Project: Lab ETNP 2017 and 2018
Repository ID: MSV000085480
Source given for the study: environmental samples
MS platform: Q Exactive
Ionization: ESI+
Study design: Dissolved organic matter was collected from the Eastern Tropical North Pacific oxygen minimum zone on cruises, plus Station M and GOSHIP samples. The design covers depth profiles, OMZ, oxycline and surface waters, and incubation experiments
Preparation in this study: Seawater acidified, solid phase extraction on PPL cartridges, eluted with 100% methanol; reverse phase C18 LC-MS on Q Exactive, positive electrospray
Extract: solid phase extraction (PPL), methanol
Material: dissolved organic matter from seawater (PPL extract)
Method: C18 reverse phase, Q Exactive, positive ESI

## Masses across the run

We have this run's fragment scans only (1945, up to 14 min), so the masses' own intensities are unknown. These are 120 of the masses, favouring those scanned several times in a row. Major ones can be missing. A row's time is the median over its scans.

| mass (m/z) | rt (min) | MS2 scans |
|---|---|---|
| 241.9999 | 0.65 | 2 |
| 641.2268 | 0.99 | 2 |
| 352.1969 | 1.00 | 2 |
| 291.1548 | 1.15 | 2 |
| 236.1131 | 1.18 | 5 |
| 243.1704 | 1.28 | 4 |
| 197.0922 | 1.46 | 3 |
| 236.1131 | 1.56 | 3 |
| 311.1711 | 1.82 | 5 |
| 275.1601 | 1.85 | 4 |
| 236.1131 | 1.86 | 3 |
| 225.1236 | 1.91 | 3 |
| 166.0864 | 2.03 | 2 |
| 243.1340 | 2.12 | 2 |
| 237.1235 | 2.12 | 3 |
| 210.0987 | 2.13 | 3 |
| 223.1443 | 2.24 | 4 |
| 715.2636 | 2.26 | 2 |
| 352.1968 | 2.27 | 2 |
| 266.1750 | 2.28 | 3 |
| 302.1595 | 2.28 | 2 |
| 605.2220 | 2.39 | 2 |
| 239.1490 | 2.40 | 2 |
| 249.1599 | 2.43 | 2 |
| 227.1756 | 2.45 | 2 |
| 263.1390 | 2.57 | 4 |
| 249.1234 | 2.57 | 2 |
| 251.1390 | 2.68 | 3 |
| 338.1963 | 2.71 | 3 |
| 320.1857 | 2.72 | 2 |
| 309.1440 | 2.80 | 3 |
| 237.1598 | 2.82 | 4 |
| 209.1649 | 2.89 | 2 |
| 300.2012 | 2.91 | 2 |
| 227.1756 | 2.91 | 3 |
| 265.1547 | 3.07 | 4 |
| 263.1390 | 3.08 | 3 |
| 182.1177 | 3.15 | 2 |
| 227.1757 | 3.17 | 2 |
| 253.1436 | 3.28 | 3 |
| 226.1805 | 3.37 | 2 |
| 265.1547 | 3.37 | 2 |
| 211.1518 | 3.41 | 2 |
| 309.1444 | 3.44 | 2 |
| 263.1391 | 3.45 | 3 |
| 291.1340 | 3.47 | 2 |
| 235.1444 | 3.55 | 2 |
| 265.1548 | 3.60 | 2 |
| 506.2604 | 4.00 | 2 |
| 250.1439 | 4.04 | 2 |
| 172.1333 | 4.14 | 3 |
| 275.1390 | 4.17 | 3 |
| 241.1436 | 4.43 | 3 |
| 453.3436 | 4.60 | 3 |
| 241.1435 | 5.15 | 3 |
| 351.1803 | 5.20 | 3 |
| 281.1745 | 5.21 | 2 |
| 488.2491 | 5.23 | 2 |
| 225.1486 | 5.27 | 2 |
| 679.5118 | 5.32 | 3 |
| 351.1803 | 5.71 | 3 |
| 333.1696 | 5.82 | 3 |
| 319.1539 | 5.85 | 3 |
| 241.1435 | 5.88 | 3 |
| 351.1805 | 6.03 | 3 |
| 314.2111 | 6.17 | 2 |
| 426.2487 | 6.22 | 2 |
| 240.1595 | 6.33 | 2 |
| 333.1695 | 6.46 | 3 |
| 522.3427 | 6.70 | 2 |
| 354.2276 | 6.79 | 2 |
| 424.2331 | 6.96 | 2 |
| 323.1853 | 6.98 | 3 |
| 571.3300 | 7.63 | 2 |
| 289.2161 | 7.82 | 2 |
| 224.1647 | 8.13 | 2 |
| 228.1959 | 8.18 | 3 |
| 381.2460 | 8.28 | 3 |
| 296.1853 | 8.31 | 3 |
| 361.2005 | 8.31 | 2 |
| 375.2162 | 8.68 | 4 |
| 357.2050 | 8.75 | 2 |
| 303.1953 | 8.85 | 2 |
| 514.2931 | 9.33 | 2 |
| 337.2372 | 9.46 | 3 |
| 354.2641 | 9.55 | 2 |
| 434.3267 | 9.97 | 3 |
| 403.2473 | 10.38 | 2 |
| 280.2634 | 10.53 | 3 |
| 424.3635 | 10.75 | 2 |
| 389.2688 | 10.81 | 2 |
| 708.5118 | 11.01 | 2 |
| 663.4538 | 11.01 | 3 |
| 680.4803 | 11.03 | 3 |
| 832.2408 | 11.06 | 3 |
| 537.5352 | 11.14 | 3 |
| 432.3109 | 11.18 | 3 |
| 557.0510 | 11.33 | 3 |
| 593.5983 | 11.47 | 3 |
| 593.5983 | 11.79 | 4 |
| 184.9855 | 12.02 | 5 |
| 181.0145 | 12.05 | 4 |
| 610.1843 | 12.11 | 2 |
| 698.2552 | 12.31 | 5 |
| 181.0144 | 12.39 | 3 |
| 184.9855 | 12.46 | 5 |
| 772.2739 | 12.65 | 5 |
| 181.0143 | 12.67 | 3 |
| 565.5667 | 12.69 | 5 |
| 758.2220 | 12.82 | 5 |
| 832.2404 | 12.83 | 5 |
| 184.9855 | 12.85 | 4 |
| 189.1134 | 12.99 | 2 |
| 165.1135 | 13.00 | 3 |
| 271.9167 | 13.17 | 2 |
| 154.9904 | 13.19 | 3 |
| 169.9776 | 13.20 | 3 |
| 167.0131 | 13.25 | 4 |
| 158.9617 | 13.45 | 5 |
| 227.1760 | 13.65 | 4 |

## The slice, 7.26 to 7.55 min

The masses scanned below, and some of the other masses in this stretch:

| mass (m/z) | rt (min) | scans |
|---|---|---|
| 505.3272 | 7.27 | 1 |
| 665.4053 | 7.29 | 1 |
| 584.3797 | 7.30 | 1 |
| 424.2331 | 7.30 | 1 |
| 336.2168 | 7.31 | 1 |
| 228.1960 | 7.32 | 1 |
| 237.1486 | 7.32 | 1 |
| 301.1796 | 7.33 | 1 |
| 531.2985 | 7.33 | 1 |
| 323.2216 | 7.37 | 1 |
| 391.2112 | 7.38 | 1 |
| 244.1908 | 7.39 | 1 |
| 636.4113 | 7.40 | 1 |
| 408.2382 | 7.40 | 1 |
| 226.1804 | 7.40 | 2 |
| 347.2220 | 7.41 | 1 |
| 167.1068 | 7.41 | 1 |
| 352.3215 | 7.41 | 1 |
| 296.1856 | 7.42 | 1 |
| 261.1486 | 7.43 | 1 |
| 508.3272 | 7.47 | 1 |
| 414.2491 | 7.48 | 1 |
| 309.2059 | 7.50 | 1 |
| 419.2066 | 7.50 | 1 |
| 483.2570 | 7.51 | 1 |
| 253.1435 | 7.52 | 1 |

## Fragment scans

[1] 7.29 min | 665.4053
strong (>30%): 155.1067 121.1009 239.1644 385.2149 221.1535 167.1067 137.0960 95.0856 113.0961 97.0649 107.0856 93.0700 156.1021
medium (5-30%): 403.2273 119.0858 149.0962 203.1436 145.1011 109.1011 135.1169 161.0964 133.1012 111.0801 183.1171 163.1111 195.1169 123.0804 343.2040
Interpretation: Tentative composition C40H57O8+.
Annotated peaks: 93.0700 C7H9+; 95.0856 C7H11+; 97.0649 C6H9O+; 107.0856 C8H11+; 109.1011 C8H13+; 111.0801 C7H11O+; 113.0961 C7H13O+; 119.0858 C9H11+; 123.0804 C8H11O+; 135.1169 C10H15+; 137.0960 C9H13O+; 149.0962 C10H13O+; 155.1067 C9H15O2+; 161.0964 C11H13O+; 163.1111 C11H15O+; 167.1067 C10H15O2+; 183.1171 C14H15+; 195.1169 C15H15+; 203.1436 C14H19O+; 221.1535 C14H21O2+; 239.1644 C14H23O3+; 385.2149 C27H29O2+; 403.2273 C27H31O3+

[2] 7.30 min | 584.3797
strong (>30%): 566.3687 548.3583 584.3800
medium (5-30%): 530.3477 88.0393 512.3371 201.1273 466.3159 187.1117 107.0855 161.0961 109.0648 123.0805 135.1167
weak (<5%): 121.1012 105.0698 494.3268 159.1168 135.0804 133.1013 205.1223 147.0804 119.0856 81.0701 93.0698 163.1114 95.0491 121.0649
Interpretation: Likely formula C31H53NO9 ([M+H]+, ion C31H54NO9+).
Annotated peaks: 88.0393 C3H6NO2+; 105.0698 C8H9+; 107.0855 C8H11+; 109.0648 C7H9O+; 123.0805 C8H11O+; 135.0804 C9H11O+; 135.1167 C10H15+; 161.0961 C11H13O+; 187.1117 C13H15O+; 201.1273 C14H17O+; 466.3159 C26H44NO6+; 494.3268 C31H44NO4+; 512.3371 C31H46NO5+; 530.3477 C31H48NO6+; 548.3583 C31H50NO7+; 566.3687 C31H52NO8+; 584.3800 precursor

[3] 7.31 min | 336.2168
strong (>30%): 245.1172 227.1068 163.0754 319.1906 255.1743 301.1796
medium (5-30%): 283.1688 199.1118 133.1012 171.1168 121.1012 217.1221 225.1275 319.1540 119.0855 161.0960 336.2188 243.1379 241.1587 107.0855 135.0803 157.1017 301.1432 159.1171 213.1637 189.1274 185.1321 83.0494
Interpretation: Likely formula C19H26O4 ([M+NH4]+, ion C19H30NO4+).
Annotated peaks: 83.0494 C5H7O+; 107.0855 C8H11+; 119.0855 C9H11+; 135.0803 C9H11O+; 157.1017 C12H13+; 161.0960 C11H13O+; 163.0754 C10H11O2+; 171.1168 C13H15+; 185.1321 C14H17+; 189.1274 C13H17O+; 213.1637 C16H21+; 217.1221 C14H17O2+; 225.1275 C16H17O+; 241.1587 C17H21O+; 243.1379 C16H19O2+; 255.1743 C18H23O+; 283.1688 C19H23O2+; 301.1796 C19H25O3+; 319.1906 C19H27O4+; 336.2188 precursor

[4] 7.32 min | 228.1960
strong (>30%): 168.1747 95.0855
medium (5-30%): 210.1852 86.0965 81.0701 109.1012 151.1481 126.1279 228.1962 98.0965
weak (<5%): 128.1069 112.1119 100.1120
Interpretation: Likely formula C13H25NO2 ([M+H]+, ion C13H26NO2+).
Annotated peaks: 81.0701 C6H9+; 86.0965 C5H12N+; 95.0855 C7H11+; 98.0965 C6H12N+; 109.1012 C8H13+; 126.1279 C8H16N+; 128.1069 C7H14NO+; 151.1481 C11H19+; 168.1747 C11H22N+; 210.1852 C13H24NO+; 228.1962 precursor

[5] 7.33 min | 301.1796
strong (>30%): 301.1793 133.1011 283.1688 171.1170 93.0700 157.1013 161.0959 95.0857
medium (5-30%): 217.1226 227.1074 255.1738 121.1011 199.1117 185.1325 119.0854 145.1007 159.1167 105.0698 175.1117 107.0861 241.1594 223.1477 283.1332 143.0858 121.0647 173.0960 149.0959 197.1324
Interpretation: Comes out with scan 3, and together they fit one molecule, C19H26O4, as [M+NH4]+ there and [M+H-H2O]+ here. That would make the ion C19H25O3+.
Annotated peaks: 93.0700 C7H9+; 95.0857 C7H11+; 105.0698 C8H9+; 107.0861 C8H11+; 119.0854 C9H11+; 121.0647 C8H9O+; 143.0858 C11H11+; 149.0959 C10H13O+; 157.1013 C12H13+; 161.0959 C11H13O+; 171.1170 C13H15+; 173.0960 C12H13O+; 175.1117 C12H15O+; 185.1325 C14H17+; 197.1324 C15H17+; 199.1117 C14H15O+; 217.1226 C14H17O2+; 223.1477 C17H19+; 227.1074 C15H15O2+; 241.1594 C17H21O+; 255.1738 C18H23O+; 283.1688 C19H23O2+; 301.1793 precursor

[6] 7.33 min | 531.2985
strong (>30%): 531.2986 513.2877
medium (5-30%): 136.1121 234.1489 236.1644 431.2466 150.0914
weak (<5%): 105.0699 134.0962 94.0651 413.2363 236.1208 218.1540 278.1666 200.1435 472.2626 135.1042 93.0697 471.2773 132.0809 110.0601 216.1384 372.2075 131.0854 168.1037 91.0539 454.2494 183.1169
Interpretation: Neutral losses: H2O to 513.2877. Small ions: 150.0914 C9H12NO+, 136.1121 C9H14N+, 134.0962 C9H12N+, 132.0809 C9H10N+, 131.0854 C10H11+, 110.0601 C6H8NO+, 105.0699 C8H9+, 94.0651 C6H8N+, 93.0697 C7H9+, 91.0539 C7H7+. Tentative formulas, best first: C30H44ClN2O4+, score 0.15.

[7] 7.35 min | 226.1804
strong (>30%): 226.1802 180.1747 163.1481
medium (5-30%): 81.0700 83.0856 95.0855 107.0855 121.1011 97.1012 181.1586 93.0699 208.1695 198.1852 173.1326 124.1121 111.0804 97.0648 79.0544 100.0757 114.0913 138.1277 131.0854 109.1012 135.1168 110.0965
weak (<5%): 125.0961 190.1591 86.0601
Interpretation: Level 3: related to the [M+H-H2O]+ ion of Brassylic acid, O=C(O)CCCCCCCCCCCC(=O)O, with +HN -O (-0.9840 Da). That gives C13H24NO2+. Suggests O replaced by NH (such as acid to amide). The link is tentative.
Annotated peaks: 79.0544 C6H7+; 81.0700 C6H9+; 83.0856 C6H11+; 93.0699 C7H9+; 95.0855 C7H11+; 97.0648 C6H9O+; 97.1012 C7H13+; 100.0757 C5H10NO+; 107.0855 C8H11+; 109.1012 C8H13+; 110.0965 C7H12N+; 111.0804 C7H11O+; 114.0913 C6H12NO+; 124.1121 C8H14N+; 125.0961 C8H13O+; 131.0854 C10H11+; 135.1168 C10H15+; 138.1277 C9H16N+; 163.1481 C12H19+; 173.1326 C13H17+; 180.1747 C12H22N+; 181.1586 C12H21O+; 190.1591 C13H20N+; 208.1695 C13H22NO+; 226.1802 precursor

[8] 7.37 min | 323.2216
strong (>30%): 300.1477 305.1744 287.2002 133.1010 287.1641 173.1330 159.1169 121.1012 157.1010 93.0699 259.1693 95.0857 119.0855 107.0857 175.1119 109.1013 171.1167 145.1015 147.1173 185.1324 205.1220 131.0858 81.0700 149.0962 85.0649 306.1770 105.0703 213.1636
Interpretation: Tentative composition C19H31O4+.
Annotated peaks: 81.0700 C6H9+; 85.0649 C5H9O+; 93.0699 C7H9+; 95.0857 C7H11+; 105.0703 C8H9+; 107.0857 C8H11+; 109.1013 C8H13+; 119.0855 C9H11+; 131.0858 C10H11+; 147.1173 C11H15+; 149.0962 C10H13O+; 157.1010 C12H13+; 171.1167 C13H15+; 173.1330 C13H17+; 175.1119 C12H15O+; 205.1220 C13H17O2+; 213.1636 C16H21+; 259.1693 C17H23O2+; 287.2002 C19H27O2+

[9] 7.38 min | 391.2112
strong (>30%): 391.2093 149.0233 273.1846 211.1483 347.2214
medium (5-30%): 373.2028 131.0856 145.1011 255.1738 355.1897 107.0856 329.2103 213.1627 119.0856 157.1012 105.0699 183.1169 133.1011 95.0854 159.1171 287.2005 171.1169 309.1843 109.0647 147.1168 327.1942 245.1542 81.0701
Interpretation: Ion formula C22H31O6+; adduct and structure open.
Annotated peaks: 81.0701 C6H9+; 95.0854 C7H11+; 105.0699 C8H9+; 107.0856 C8H11+; 109.0647 C7H9O+; 119.0856 C9H11+; 131.0856 C10H11+; 147.1168 C11H15+; 149.0233 C8H5O3+; 157.1012 C12H13+; 171.1169 C13H15+; 183.1169 C14H15+; 211.1483 C16H19+; 245.1542 C16H21O2+; 255.1738 C18H23O+; 273.1846 C18H25O2+; 287.2005 C19H27O2+; 309.1843 C21H25O2+; 327.1942 C21H27O3+; 329.2103 C21H29O3+; 347.2214 C21H31O4+; 355.1897 C22H27O4+; 391.2093 precursor

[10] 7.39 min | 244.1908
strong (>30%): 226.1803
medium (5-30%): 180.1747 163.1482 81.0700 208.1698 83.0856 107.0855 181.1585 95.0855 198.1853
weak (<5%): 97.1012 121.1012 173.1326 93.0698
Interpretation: Likely formula C13H25NO3 ([M+H]+, ion C13H26NO3+).
Annotated peaks: 81.0700 C6H9+; 83.0856 C6H11+; 95.0855 C7H11+; 97.1012 C7H13+; 107.0855 C8H11+; 163.1482 C12H19+; 180.1747 C12H22N+; 181.1585 C12H21O+; 198.1853 C12H24NO+; 208.1698 C13H22NO+; 226.1803 C13H24NO2+
Possible structures for C13H25NO3 [M+H]+ (probability): 21% 13-amino-13-oxotridecanoic acid, NC(=O)CCCCCCCCCCCC(=O)O (in silico); 79% something else

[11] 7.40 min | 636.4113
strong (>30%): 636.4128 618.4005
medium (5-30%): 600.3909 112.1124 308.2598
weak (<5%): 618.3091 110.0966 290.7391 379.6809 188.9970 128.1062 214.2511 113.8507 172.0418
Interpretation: Neutral losses: H2O to 618.4005, 2 H2O to 600.3909. Small ions: 112.1124 C7H14N+.

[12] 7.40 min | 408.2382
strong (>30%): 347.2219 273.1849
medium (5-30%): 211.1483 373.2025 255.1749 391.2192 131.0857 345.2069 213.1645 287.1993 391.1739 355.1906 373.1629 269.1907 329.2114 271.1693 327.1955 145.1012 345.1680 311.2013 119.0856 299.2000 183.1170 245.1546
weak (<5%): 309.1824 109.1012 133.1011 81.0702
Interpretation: Likely formula C22H30O6 ([M+NH4]+, ion C22H34NO6+).
Annotated peaks: 119.0856 C9H11+; 131.0857 C10H11+; 183.1170 C14H15+; 211.1483 C16H19+; 213.1645 C16H21+; 245.1546 C16H21O2+; 255.1749 C18H23O+; 269.1907 C19H25O+; 271.1693 C18H23O2+; 273.1849 C18H25O2+; 299.2000 C20H27O2+; 311.2013 C21H27O2+; 327.1955 C21H27O3+; 329.2114 C21H29O3+; 345.2069 C21H29O4+; 347.2219 C21H31O4+; 355.1906 C22H27O4+; 373.2025 C22H29O5+

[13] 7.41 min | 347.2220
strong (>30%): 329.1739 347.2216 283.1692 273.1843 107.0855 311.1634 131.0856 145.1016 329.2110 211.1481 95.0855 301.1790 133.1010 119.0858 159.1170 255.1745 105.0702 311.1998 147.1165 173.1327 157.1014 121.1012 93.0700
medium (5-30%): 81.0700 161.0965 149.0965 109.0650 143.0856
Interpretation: Likely formula C21H30O4 ([M+H]+, ion C21H31O4+). A better scan would help confirm this.
Annotated peaks: 81.0700 C6H9+; 93.0700 C7H9+; 95.0855 C7H11+; 105.0702 C8H9+; 107.0855 C8H11+; 109.0650 C7H9O+; 119.0858 C9H11+; 131.0856 C10H11+; 143.0856 C11H11+; 147.1165 C11H15+; 149.0965 C10H13O+; 157.1014 C12H13+; 161.0965 C11H13O+; 173.1327 C13H17+; 211.1481 C16H19+; 255.1745 C18H23O+; 273.1843 C18H25O2+; 283.1692 C19H23O2+; 301.1790 C19H25O3+; 311.1998 C21H27O2+; 329.2110 C21H29O3+; 347.2216 precursor

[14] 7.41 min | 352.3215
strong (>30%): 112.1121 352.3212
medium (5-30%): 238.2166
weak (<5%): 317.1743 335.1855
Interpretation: Tentative formulas, best first: C22H42NO2+, score 0.63. If right, neutral C22H41NO2, [M+H]+. If C22H42NO2+: assigned product ions: 238.2166 C15H28NO+, 112.1121 C7H14N+.

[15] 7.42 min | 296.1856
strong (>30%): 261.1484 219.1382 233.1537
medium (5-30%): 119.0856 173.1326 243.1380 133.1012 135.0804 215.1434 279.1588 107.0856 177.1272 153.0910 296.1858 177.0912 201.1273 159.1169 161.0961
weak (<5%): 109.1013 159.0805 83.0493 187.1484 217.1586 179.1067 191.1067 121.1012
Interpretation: Likely formula C16H22O4 ([M+NH4]+, ion C16H26NO4+).
Annotated peaks: 83.0493 C5H7O+; 107.0856 C8H11+; 109.1013 C8H13+; 119.0856 C9H11+; 135.0804 C9H11O+; 153.0910 C9H13O2+; 159.0805 C11H11O+; 161.0961 C11H13O+; 173.1326 C13H17+; 177.0912 C11H13O2+; 177.1272 C12H17O+; 179.1067 C11H15O2+; 187.1484 C14H19+; 201.1273 C14H17O+; 215.1434 C15H19O+; 217.1586 C15H21O+; 219.1382 C14H19O2+; 233.1537 C15H21O2+; 243.1380 C16H19O2+; 261.1484 C16H21O3+; 279.1588 C16H23O4+; 296.1858 precursor

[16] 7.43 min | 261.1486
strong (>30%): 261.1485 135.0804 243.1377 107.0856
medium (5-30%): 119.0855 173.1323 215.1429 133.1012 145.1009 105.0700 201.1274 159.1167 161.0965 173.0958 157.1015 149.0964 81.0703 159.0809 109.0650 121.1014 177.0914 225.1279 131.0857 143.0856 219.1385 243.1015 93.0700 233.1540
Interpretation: Appears at about the same time as scan 15, and together they fit one molecule, C16H22O4, as [M+NH4]+ there and [M+H-H2O]+ here. So this ion is probably C16H21O3+.
Annotated peaks: 81.0703 C6H9+; 93.0700 C7H9+; 105.0700 C8H9+; 107.0856 C8H11+; 109.0650 C7H9O+; 119.0855 C9H11+; 131.0857 C10H11+; 135.0804 C9H11O+; 143.0856 C11H11+; 149.0964 C10H13O+; 157.1015 C12H13+; 159.0809 C11H11O+; 161.0965 C11H13O+; 173.0958 C12H13O+; 173.1323 C13H17+; 177.0914 C11H13O2+; 201.1274 C14H17O+; 215.1429 C15H19O+; 219.1385 C14H19O2+; 225.1279 C16H17O+; 233.1540 C15H21O2+; 243.1377 C16H19O2+; 261.1485 precursor

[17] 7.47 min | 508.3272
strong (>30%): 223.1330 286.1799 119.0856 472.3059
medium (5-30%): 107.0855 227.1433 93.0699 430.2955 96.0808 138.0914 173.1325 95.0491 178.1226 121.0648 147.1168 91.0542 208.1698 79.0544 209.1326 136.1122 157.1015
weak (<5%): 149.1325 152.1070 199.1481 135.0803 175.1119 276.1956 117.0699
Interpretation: Likely formula C28H45NO7 ([M+H]+, ion C28H46NO7+).
Annotated peaks: 79.0544 C6H7+; 91.0542 C7H7+; 93.0699 C7H9+; 95.0491 C6H7O+; 96.0808 C6H10N+; 107.0855 C8H11+; 117.0699 C9H9+; 119.0856 C9H11+; 121.0648 C8H9O+; 135.0803 C9H11O+; 136.1122 C9H14N+; 138.0914 C8H12NO+; 147.1168 C11H15+; 149.1325 C11H17+; 152.1070 C9H14NO+; 157.1015 C12H13+; 173.1325 C13H17+; 175.1119 C12H15O+; 178.1226 C11H16NO+; 199.1481 C15H19+; 208.1698 C13H22NO+; 209.1326 C16H17+; 223.1330 C13H19O3+; 227.1433 C16H19O+; 276.1956 C17H26NO2+; 286.1799 C18H24NO2+; 430.2955 C26H40NO4+; 472.3059 C28H42NO5+

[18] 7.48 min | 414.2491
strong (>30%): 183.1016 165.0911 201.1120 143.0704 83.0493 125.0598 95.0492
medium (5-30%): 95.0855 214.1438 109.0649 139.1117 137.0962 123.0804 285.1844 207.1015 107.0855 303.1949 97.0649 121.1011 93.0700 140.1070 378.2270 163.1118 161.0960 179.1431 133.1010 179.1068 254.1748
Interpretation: Likely formula C21H35NO7 ([M+H]+, ion C21H36NO7+).
Annotated peaks: 83.0493 C5H7O+; 93.0700 C7H9+; 95.0492 C6H7O+; 95.0855 C7H11+; 97.0649 C6H9O+; 107.0855 C8H11+; 109.0649 C7H9O+; 123.0804 C8H11O+; 125.0598 C7H9O2+; 137.0962 C9H13O+; 139.1117 C9H15O+; 140.1070 C8H14NO+; 143.0704 C7H11O3+; 161.0960 C11H13O+; 163.1118 C11H15O+; 165.0911 C10H13O2+; 179.1068 C11H15O2+; 179.1431 C12H19O+; 183.1016 C10H15O3+; 201.1120 C10H17O4+; 207.1015 C12H15O3+; 214.1438 C11H20NO3+; 254.1748 C14H24NO3+; 285.1844 C19H25O2+; 303.1949 C19H27O3+; 378.2270 C21H32NO5+

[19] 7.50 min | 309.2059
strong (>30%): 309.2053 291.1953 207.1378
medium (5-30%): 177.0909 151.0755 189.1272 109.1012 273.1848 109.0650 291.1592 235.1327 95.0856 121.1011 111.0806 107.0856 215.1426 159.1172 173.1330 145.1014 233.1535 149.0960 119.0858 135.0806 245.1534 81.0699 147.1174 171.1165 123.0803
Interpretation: Formula C18H28O4 ([M+H]+), rings plus double bonds: 5. No structure assigned.
Annotated peaks: 81.0699 C6H9+; 95.0856 C7H11+; 107.0856 C8H11+; 109.0650 C7H9O+; 109.1012 C8H13+; 111.0806 C7H11O+; 119.0858 C9H11+; 123.0803 C8H11O+; 135.0806 C9H11O+; 147.1174 C11H15+; 149.0960 C10H13O+; 151.0755 C9H11O2+; 173.1330 C13H17+; 177.0909 C11H13O2+; 189.1272 C13H17O+; 207.1378 C13H19O2+; 215.1426 C15H19O+; 233.1535 C15H21O2+; 235.1327 C14H19O3+; 245.1534 C16H21O2+; 273.1848 C18H25O2+; 291.1953 C18H27O3+; 309.2053 precursor

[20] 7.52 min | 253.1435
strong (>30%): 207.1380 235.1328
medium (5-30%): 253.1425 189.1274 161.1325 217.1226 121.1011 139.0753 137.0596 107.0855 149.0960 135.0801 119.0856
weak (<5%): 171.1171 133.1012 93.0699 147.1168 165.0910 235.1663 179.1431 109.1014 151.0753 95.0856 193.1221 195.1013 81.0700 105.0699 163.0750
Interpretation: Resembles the [M+H]+ spectrum of a known compound (CC(C(=O)O)=C1CCC2(C)CCC(O)C(C)C2C1=O, m/z 267.1591); the precursor differs by -CH2. That gives C14H20O4 ([M+H]+). Likely change: one CH2 fewer (demethylated form or lower homolog). The formula is firmer than the structure.
Annotated peaks: 81.0700 C6H9+; 93.0699 C7H9+; 95.0856 C7H11+; 105.0699 C8H9+; 107.0855 C8H11+; 109.1014 C8H13+; 119.0856 C9H11+; 135.0801 C9H11O+; 147.1168 C11H15+; 149.0960 C10H13O+; 161.1325 C12H17+; 171.1171 C13H15+; 179.1431 C12H19O+; 189.1274 C13H17O+; 193.1221 C12H17O2+; 207.1380 C13H19O2+; 217.1226 C14H17O2+; 235.1328 C14H19O3+; 253.1425 precursor

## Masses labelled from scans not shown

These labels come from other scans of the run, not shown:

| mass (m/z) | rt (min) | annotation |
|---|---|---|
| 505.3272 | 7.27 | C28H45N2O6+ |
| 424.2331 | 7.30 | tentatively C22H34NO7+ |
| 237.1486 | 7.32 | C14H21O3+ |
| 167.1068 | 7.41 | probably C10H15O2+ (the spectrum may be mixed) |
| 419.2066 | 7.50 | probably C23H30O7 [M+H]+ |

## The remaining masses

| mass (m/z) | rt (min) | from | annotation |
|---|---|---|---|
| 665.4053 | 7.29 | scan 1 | tentatively C40H57O8+ |
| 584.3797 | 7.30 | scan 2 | probably C31H53NO9 [M+H]+ |
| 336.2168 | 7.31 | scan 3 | probably C19H26O4 [M+NH4]+ |
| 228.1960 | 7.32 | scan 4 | probably C13H25NO2 [M+H]+ |
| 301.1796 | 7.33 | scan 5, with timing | probably [M+H-H2O]+ of the molecule that gives 336.2168 (C19H26O4) |
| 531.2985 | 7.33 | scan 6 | unassigned |
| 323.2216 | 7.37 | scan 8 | tentatively C19H31O4+ |
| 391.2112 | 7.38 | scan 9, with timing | probably [M+H]+ of the molecule that gives 408.2382 (C22H30O6) |
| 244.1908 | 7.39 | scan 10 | probably C13H25NO3 [M+H]+ |
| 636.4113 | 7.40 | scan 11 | unassigned |
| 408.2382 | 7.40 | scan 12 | probably C22H30O6 [M+NH4]+ |
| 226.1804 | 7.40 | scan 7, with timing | probably [M+H-H2O]+ of the molecule that gives 244.1908 (C13H25NO3) |
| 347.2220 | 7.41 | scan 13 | probably C21H30O4 [M+H]+ |
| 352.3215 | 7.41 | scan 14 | unassigned |
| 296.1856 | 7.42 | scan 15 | probably C16H22O4 [M+NH4]+ |
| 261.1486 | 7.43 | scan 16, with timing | probably [M+H-H2O]+ of the molecule that gives 296.1856 (C16H22O4) |
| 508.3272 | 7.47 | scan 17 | probably C28H45NO7 [M+H]+ |
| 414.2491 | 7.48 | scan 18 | probably C21H35NO7 [M+H]+ |
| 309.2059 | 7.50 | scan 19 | probably C18H28O4 [M+H]+ |
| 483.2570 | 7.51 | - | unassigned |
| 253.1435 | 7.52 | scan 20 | probably C14H20O4 [M+H]+ |

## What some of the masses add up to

- At 7.31 min, 2 masses probably come from one molecule, C19H26O4: 336.2168 [M+NH4]+ and 301.1796 [M+H-H2O]+.
- At 7.39 min, 2 masses probably come from one molecule, C13H25NO3: 244.1908 [M+H]+ and 226.1804 [M+H-H2O]+.
- At 7.40 min, 2 masses probably come from one molecule, C22H30O6: 408.2382 [M+NH4]+ and 391.2112 [M+H]+.
- At 7.42 min, 2 masses probably come from one molecule, C16H22O4: 296.1856 [M+NH4]+ and 261.1486 [M+H-H2O]+.